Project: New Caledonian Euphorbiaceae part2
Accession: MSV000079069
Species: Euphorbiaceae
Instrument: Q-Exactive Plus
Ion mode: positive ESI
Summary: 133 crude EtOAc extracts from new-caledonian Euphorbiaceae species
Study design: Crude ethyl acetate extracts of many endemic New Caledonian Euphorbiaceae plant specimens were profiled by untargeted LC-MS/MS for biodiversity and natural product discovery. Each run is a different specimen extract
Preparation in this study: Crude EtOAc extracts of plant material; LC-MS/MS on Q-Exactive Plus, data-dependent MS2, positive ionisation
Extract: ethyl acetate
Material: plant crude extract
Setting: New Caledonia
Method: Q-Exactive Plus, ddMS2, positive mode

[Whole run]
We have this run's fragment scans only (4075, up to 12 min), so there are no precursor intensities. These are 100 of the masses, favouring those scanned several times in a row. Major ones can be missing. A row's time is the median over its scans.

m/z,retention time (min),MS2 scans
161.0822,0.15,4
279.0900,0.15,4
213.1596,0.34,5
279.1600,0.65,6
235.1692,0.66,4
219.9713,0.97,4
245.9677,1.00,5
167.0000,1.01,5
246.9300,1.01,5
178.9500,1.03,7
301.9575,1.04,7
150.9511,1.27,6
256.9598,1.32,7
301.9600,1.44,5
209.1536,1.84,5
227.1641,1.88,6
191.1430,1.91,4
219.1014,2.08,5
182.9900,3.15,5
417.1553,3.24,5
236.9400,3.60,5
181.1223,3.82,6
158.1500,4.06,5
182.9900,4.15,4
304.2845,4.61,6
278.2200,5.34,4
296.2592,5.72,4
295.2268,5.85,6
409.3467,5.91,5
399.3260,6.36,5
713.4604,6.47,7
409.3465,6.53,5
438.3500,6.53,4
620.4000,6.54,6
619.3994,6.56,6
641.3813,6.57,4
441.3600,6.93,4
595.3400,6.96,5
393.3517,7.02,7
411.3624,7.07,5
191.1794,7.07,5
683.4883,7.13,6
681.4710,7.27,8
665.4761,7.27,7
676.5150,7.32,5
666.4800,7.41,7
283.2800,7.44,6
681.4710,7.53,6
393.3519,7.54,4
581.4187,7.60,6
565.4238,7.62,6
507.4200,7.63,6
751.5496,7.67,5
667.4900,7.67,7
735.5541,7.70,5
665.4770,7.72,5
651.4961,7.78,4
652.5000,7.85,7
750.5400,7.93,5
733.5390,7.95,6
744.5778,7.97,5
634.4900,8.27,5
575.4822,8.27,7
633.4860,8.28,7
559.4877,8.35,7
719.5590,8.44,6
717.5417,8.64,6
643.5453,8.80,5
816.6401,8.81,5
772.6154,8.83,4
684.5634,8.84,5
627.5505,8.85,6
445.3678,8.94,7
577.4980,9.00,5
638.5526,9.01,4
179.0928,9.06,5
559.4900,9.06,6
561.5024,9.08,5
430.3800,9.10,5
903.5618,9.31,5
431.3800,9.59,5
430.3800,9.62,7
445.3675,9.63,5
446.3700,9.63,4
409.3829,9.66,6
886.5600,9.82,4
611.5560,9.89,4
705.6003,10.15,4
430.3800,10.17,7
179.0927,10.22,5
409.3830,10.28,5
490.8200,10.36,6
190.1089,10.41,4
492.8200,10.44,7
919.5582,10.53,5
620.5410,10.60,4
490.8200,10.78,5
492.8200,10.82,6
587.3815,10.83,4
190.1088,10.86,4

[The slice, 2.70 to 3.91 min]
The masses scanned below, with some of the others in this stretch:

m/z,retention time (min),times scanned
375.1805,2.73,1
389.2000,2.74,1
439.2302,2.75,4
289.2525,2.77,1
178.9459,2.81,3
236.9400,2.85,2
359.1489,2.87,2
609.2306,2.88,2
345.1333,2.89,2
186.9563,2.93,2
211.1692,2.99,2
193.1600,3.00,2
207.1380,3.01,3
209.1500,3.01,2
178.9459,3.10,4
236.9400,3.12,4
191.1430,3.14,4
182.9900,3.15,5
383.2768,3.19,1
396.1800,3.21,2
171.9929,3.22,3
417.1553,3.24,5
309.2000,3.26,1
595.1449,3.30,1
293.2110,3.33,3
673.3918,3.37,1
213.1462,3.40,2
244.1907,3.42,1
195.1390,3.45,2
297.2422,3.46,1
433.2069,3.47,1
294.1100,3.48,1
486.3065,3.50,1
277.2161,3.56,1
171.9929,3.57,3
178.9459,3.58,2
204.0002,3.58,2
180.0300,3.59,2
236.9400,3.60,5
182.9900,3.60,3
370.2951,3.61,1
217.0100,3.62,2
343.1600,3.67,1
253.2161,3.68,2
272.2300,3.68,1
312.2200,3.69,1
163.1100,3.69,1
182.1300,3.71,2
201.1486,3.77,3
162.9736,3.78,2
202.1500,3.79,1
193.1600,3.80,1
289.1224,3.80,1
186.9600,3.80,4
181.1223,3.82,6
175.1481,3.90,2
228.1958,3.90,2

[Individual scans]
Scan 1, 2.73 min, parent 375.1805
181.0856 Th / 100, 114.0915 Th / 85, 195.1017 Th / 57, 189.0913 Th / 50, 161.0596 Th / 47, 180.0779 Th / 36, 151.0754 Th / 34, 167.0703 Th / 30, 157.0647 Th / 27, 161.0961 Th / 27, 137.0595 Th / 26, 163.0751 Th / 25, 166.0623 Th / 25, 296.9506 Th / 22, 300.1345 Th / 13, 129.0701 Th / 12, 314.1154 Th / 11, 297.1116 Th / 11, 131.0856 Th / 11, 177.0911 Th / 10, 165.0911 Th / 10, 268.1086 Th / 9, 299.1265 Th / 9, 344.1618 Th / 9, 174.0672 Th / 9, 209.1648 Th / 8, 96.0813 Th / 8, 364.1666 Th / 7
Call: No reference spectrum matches. No confident formula. By mass alone: 131.0856 C10H11+, 129.0701 C10H9+, 114.0915 C6H12NO+, 96.0813 C6H10N+.

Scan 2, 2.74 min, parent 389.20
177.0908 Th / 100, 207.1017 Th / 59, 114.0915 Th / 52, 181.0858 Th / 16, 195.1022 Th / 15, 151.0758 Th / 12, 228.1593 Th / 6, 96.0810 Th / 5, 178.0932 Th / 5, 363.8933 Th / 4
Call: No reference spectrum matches. No confident formula. By mass alone: 114.0915 C6H12NO+, 96.0810 C6H10N+.

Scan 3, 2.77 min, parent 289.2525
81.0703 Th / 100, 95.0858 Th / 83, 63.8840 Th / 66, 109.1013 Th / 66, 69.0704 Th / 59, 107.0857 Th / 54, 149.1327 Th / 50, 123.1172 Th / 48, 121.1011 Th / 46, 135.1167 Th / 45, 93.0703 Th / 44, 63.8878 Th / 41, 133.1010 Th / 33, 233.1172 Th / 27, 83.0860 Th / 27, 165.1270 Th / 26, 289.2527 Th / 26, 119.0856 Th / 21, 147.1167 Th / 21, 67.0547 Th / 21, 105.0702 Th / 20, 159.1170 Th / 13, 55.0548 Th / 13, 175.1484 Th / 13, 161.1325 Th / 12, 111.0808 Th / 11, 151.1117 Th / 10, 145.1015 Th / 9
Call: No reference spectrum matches. No confident formula. By mass alone: 161.1325 C12H17+, 159.1170 C12H15+, 151.1117 C10H15O+, 149.1327 C11H17+, 147.1167 C11H15+, 145.1015 C11H13+, 123.1172 C9H15+, 119.0856 C9H11+, 111.0808 C7H11O+, 109.1013 C8H13+, 107.0857 C8H11+, 105.0702 C8H9+, 95.0858 C7H11+, 93.0703 C7H9+, 83.0860 C6H11+, 81.0703 C6H9+, 69.0704 C5H9+, 67.0547 C5H7+, 55.0548 C4H7+.

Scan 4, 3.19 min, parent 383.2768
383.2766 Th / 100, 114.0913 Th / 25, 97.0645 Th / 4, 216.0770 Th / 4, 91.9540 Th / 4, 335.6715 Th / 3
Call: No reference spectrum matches. No confident formula. By mass alone: 114.0913 C6H12NO+.

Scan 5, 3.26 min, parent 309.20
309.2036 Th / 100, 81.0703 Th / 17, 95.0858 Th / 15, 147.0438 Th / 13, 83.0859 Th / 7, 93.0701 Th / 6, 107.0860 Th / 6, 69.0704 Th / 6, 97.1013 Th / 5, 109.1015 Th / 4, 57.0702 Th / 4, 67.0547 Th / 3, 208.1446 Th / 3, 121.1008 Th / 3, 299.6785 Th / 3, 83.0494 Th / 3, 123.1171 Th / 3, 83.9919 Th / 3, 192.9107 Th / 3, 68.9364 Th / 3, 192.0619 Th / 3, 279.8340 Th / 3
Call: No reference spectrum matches. No confident formula. By mass alone: 123.1171 C9H15+, 109.1015 C8H13+, 107.0860 C8H11+, 97.1013 C7H13+, 95.0858 C7H11+, 93.0701 C7H9+, 83.0859 C6H11+, 83.0494 C5H7O+, 81.0703 C6H9+, 69.0704 C5H9+, 67.0547 C5H7+, 57.0702 C4H9+.

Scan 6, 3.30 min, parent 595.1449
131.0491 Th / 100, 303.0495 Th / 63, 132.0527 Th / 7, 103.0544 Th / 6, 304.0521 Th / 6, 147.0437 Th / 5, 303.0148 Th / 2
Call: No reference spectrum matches. No confident formula. By mass alone: 103.0544 C8H7+.

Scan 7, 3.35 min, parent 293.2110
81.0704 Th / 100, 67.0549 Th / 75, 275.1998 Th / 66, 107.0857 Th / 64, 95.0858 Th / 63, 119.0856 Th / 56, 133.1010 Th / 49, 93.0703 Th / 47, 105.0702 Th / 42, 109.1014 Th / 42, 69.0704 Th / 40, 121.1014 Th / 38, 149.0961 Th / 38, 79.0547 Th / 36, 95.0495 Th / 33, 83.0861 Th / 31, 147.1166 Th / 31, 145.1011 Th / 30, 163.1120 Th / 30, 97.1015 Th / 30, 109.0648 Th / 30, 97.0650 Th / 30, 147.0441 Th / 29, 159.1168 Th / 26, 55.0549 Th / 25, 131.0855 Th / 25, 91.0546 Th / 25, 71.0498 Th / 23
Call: [M+H-2H2O]+ of FA 18:2;O3, C18H32O5; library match, given at the level the spectrum supports. Only the carbons, unsaturation and extra oxygens of the chain are known.
Annotated peaks:
  55.0549 = C4H7+
  67.0549 = C5H7+
  69.0704 = C5H9+
  79.0547 = C6H7+
  81.0704 = C6H9+
  83.0861 = C6H11+
  91.0546 = C7H7+
  93.0703 = C7H9+
  95.0495 = C6H7O+
  95.0858 = C7H11+
  97.0650 = C6H9O+
  97.1015 = C7H13+
  105.0702 = C8H9+
  107.0857 = C8H11+
  109.0648 = C7H9O+
  109.1014 = C8H13+
  119.0856 = C9H11+
  131.0855 = C10H11+
  145.1011 = C11H13+
  147.1166 = C11H15+
  149.0961 = C10H13O+
  159.1168 = C12H15+
  163.1120 = C11H15O+

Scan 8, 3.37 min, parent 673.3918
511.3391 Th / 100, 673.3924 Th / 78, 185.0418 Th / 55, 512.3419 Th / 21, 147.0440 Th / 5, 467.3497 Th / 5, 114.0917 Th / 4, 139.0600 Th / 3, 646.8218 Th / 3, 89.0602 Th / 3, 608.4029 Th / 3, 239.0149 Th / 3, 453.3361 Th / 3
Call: [M+Na]+ of Rosamultin (C36H58O10); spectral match. CC1CCC2(C(=O)OC3OC(CO)C(O)C(O)C3O)CCC3(C)C(=CCC4C5(C)CC(O)C(O)C(C)(C)C5CCC43C)C2C1(C)O Ambiguous: Glucopyranose, 1-O-[(2alpha,3beta,5xi,9xi,18xi,19alpha)-2,3,19-trihydroxy-28-oxoolean-12-en-28-yl]- (CC1(C)CCC2(C(=O)OC3OC(CO)C(O)C(O)C3O)CCC3(C)C(=CCC4C5(C)CC(O)C(O)C(C)(C)C5CCC43C)C2C1O) fits too.
Annotated peaks:
  185.0418 = C6H10NaO5+
  467.3497 = C29H48NaO3+
  511.3391 = C30H48NaO5+
  673.3924 = C36H58NaO10+ precursor

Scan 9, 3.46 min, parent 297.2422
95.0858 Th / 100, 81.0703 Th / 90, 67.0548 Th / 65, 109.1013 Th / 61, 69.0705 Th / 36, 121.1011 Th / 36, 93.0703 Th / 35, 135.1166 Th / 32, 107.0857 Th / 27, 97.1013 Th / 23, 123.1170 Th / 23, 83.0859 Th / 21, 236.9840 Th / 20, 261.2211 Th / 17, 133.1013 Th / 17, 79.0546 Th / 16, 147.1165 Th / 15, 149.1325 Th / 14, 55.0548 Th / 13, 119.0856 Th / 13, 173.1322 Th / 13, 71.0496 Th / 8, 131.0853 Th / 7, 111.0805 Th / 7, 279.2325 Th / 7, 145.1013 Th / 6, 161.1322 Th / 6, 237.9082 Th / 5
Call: Lipid FA 18:2;O (C18H32O3, [M+H]+), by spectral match.
Annotated peaks:
  55.0548 = C4H7+
  67.0548 = C5H7+
  69.0705 = C5H9+
  71.0496 = C4H7O+
  79.0546 = C6H7+
  81.0703 = C6H9+
  83.0859 = C6H11+
  93.0703 = C7H9+
  95.0858 = C7H11+
  97.1013 = C7H13+
  107.0857 = C8H11+
  109.1013 = C8H13+
  111.0805 = C7H11O+
  119.0856 = C9H11+
  123.1170 = C9H15+
  131.0853 = C10H11+
  145.1013 = C11H13+
  147.1165 = C11H15+
  149.1325 = C11H17+
  161.1322 = C12H17+
  261.2211 = C18H29O+
  279.2325 = C18H31O2+

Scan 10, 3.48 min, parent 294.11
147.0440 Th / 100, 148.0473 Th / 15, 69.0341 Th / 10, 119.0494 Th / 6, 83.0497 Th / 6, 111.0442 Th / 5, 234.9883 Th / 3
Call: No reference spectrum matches. No confident formula. By mass alone: 111.0442 C6H7O2+, 83.0497 C5H7O+, 69.0341 C4H5O+.

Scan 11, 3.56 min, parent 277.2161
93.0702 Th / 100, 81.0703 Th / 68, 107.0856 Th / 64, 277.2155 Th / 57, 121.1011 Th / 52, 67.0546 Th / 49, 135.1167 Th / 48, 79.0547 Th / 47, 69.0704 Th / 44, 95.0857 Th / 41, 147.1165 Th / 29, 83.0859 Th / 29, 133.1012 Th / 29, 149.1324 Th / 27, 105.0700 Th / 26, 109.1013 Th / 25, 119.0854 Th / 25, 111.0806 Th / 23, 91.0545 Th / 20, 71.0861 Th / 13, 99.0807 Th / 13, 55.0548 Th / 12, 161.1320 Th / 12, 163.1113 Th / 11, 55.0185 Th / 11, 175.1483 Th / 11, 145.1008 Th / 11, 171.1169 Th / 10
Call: [M+H-H2O]+ of FA 18:3;O, C18H30O3; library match, given at the level the spectrum supports. Only the carbons, unsaturation and extra oxygens of the chain are known.
Annotated peaks:
  55.0185 = C3H3O+
  55.0548 = C4H7+
  67.0546 = C5H7+
  69.0704 = C5H9+
  71.0861 = C5H11+
  79.0547 = C6H7+
  81.0703 = C6H9+
  83.0859 = C6H11+
  91.0545 = C7H7+
  93.0702 = C7H9+
  95.0857 = C7H11+
  99.0807 = C6H11O+
  105.0700 = C8H9+
  107.0856 = C8H11+
  109.1013 = C8H13+
  111.0806 = C7H11O+
  119.0854 = C9H11+
  145.1008 = C11H13+
  147.1165 = C11H15+
  149.1324 = C11H17+
  161.1320 = C12H17+
  163.1113 = C11H15O+
  277.2155 = C18H29O2+ precursor

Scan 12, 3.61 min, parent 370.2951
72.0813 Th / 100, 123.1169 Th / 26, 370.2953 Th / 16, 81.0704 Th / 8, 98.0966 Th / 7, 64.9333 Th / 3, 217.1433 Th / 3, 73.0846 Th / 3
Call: Putatively Methyl 1,2,2,6,6-pentamethyl-4-piperidinyl sebacate (C21H39NO4, [M+H]+): COC(=O)CCCCCCCCC(=O)OC1CC(C)(C)N(C)C(C)(C)C1 Isomers are not excluded.
Annotated peaks:
  72.0813 = C4H10N+
  81.0704 = C6H9+
  98.0966 = C6H12N+
  123.1169 = C9H15+
  370.2953 = C21H40NO4+ precursor

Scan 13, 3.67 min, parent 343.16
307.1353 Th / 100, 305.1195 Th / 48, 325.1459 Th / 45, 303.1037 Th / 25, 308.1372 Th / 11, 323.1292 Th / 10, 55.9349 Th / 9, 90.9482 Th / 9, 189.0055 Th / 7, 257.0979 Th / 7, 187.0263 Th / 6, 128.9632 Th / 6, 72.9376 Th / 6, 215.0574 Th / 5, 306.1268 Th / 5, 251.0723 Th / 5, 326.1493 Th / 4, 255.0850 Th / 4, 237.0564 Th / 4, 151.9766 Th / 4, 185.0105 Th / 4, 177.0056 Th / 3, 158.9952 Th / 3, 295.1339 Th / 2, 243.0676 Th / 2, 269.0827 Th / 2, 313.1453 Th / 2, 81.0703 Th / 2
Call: Reads as iron adduct ion (FeC16H32N2Cl+).

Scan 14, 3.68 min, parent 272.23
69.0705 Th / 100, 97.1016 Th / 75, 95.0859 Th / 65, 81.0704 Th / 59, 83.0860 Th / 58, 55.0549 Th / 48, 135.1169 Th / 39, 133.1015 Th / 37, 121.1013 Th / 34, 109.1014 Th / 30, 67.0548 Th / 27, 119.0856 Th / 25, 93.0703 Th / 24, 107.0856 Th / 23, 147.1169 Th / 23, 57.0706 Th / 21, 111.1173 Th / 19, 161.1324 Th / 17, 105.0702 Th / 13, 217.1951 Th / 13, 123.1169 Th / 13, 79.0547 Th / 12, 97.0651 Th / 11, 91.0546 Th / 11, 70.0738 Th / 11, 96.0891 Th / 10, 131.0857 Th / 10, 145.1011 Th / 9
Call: A weak lead: FA 16:1;O, C16H30O3, [M+H]+. What was isolated is the M+1 isotope of that ion.

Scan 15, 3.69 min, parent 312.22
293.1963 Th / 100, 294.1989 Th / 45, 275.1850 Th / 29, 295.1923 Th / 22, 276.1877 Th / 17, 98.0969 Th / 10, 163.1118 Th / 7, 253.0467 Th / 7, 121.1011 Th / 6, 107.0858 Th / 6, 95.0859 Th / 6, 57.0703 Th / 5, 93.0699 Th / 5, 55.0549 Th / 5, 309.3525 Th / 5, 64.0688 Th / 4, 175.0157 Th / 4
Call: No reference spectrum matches. No confident formula. By mass alone: 107.0858 C8H11+, 98.0969 C6H12N+, 95.0859 C7H11+.

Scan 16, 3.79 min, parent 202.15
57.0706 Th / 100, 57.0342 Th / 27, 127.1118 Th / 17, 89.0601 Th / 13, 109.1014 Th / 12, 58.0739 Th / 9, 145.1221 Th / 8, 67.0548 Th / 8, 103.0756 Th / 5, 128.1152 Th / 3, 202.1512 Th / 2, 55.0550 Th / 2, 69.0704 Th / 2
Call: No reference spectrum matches. No confident formula.

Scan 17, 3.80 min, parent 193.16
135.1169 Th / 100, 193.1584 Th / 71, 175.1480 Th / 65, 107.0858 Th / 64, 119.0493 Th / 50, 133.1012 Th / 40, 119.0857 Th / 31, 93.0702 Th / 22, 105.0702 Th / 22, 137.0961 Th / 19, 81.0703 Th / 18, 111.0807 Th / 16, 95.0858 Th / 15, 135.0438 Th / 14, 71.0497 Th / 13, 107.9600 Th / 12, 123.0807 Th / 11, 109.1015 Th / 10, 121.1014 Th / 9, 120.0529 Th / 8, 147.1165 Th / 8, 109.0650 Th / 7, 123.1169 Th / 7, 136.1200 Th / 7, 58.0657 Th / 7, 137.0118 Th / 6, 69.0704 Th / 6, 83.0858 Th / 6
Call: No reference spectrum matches. No confident formula. By mass alone: 147.1165 C11H15+, 137.0961 C9H13O+, 123.1169 C9H15+, 123.0807 C8H11O+, 119.0857 C9H11+, 111.0807 C7H11O+, 109.1015 C8H13+, 109.0650 C7H9O+, 107.0858 C8H11+, 105.0702 C8H9+, 95.0858 C7H11+, 93.0702 C7H9+, 83.0858 C6H11+, 81.0703 C6H9+, 71.0497 C4H7O+, 69.0704 C5H9+.

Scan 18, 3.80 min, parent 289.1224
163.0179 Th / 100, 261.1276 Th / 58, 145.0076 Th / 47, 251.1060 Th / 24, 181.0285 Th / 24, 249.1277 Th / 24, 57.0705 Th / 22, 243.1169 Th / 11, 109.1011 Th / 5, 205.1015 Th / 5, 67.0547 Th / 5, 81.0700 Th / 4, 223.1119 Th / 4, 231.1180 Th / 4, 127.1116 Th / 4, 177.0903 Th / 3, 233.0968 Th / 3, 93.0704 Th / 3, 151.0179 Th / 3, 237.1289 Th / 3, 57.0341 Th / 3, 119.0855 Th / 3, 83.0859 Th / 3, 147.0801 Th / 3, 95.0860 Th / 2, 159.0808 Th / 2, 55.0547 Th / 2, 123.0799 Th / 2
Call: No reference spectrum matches. No confident formula. By mass alone: 109.1011 C8H13+, 67.0547 C5H7+, 57.0705 C4H9+.

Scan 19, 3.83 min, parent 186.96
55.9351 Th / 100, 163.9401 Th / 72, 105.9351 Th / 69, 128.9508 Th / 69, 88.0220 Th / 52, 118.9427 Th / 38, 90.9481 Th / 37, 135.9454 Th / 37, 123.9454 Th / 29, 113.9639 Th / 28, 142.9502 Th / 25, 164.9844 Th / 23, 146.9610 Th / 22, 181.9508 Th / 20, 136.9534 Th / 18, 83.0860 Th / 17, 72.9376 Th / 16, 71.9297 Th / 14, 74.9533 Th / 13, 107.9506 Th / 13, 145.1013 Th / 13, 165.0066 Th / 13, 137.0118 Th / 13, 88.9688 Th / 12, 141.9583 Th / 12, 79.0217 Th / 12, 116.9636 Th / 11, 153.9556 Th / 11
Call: Likely inorganic or metal-containing ion.

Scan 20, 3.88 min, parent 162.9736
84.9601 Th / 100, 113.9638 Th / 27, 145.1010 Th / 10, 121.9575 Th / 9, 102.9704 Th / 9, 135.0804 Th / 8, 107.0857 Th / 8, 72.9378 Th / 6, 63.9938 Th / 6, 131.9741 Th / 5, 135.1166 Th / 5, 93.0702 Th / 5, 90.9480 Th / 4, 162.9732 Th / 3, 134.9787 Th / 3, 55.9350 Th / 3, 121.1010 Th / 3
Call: Likely inorganic or metal-containing ion.

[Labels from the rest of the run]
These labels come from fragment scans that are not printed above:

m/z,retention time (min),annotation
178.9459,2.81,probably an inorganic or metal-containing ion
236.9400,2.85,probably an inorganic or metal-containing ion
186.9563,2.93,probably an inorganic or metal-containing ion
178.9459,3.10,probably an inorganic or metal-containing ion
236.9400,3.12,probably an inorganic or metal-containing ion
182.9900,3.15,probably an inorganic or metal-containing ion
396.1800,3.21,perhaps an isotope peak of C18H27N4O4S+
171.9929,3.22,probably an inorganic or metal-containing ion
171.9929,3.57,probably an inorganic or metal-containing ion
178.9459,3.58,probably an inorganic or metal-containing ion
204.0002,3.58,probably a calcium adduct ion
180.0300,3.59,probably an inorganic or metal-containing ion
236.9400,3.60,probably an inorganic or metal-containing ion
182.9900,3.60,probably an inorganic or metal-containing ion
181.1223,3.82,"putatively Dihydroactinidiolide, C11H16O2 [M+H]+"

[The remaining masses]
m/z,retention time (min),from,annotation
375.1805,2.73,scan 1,unassigned
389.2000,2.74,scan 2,unassigned
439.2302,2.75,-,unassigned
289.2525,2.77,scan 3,unassigned
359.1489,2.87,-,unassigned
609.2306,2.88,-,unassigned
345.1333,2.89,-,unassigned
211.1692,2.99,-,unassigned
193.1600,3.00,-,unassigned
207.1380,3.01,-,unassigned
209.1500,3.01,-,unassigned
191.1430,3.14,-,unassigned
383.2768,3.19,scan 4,unassigned
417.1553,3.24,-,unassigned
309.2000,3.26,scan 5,unassigned
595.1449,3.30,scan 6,unassigned
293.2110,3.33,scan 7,"putatively FA 18:2;O3, C18H32O5 [M+H-2H2O]+"
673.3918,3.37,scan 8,"putatively Rosamultin or an isomer, C36H58O10 [M+Na]+"
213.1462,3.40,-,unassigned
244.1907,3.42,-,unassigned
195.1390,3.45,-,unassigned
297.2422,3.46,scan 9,"putatively FA 18:2;O, C18H32O3 [M+H]+"
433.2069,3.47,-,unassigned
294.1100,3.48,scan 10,unassigned
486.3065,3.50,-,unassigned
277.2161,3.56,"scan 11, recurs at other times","putatively FA 18:3;O, C18H30O3 [M+H-H2O]+ (perhaps background, or a peak's tail)"
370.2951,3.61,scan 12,"putatively Methyl 1,2,2,6,6-pentamethyl-4-piperidinyl sebacate, C21H39NO4 [M+H]+, usually a lab contaminant"
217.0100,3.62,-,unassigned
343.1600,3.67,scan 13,probably an iron adduct ion
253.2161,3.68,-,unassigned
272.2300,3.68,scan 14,perhaps an isotope peak of C16H31O3+
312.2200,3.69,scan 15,unassigned
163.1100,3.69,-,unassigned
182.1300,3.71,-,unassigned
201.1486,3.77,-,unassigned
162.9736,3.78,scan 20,probably an inorganic or metal-containing ion
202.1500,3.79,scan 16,unassigned
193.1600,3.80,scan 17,unassigned
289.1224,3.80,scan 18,unassigned
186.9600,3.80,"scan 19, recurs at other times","probably an inorganic or metal-containing ion (perhaps background, or a peak's tail)"
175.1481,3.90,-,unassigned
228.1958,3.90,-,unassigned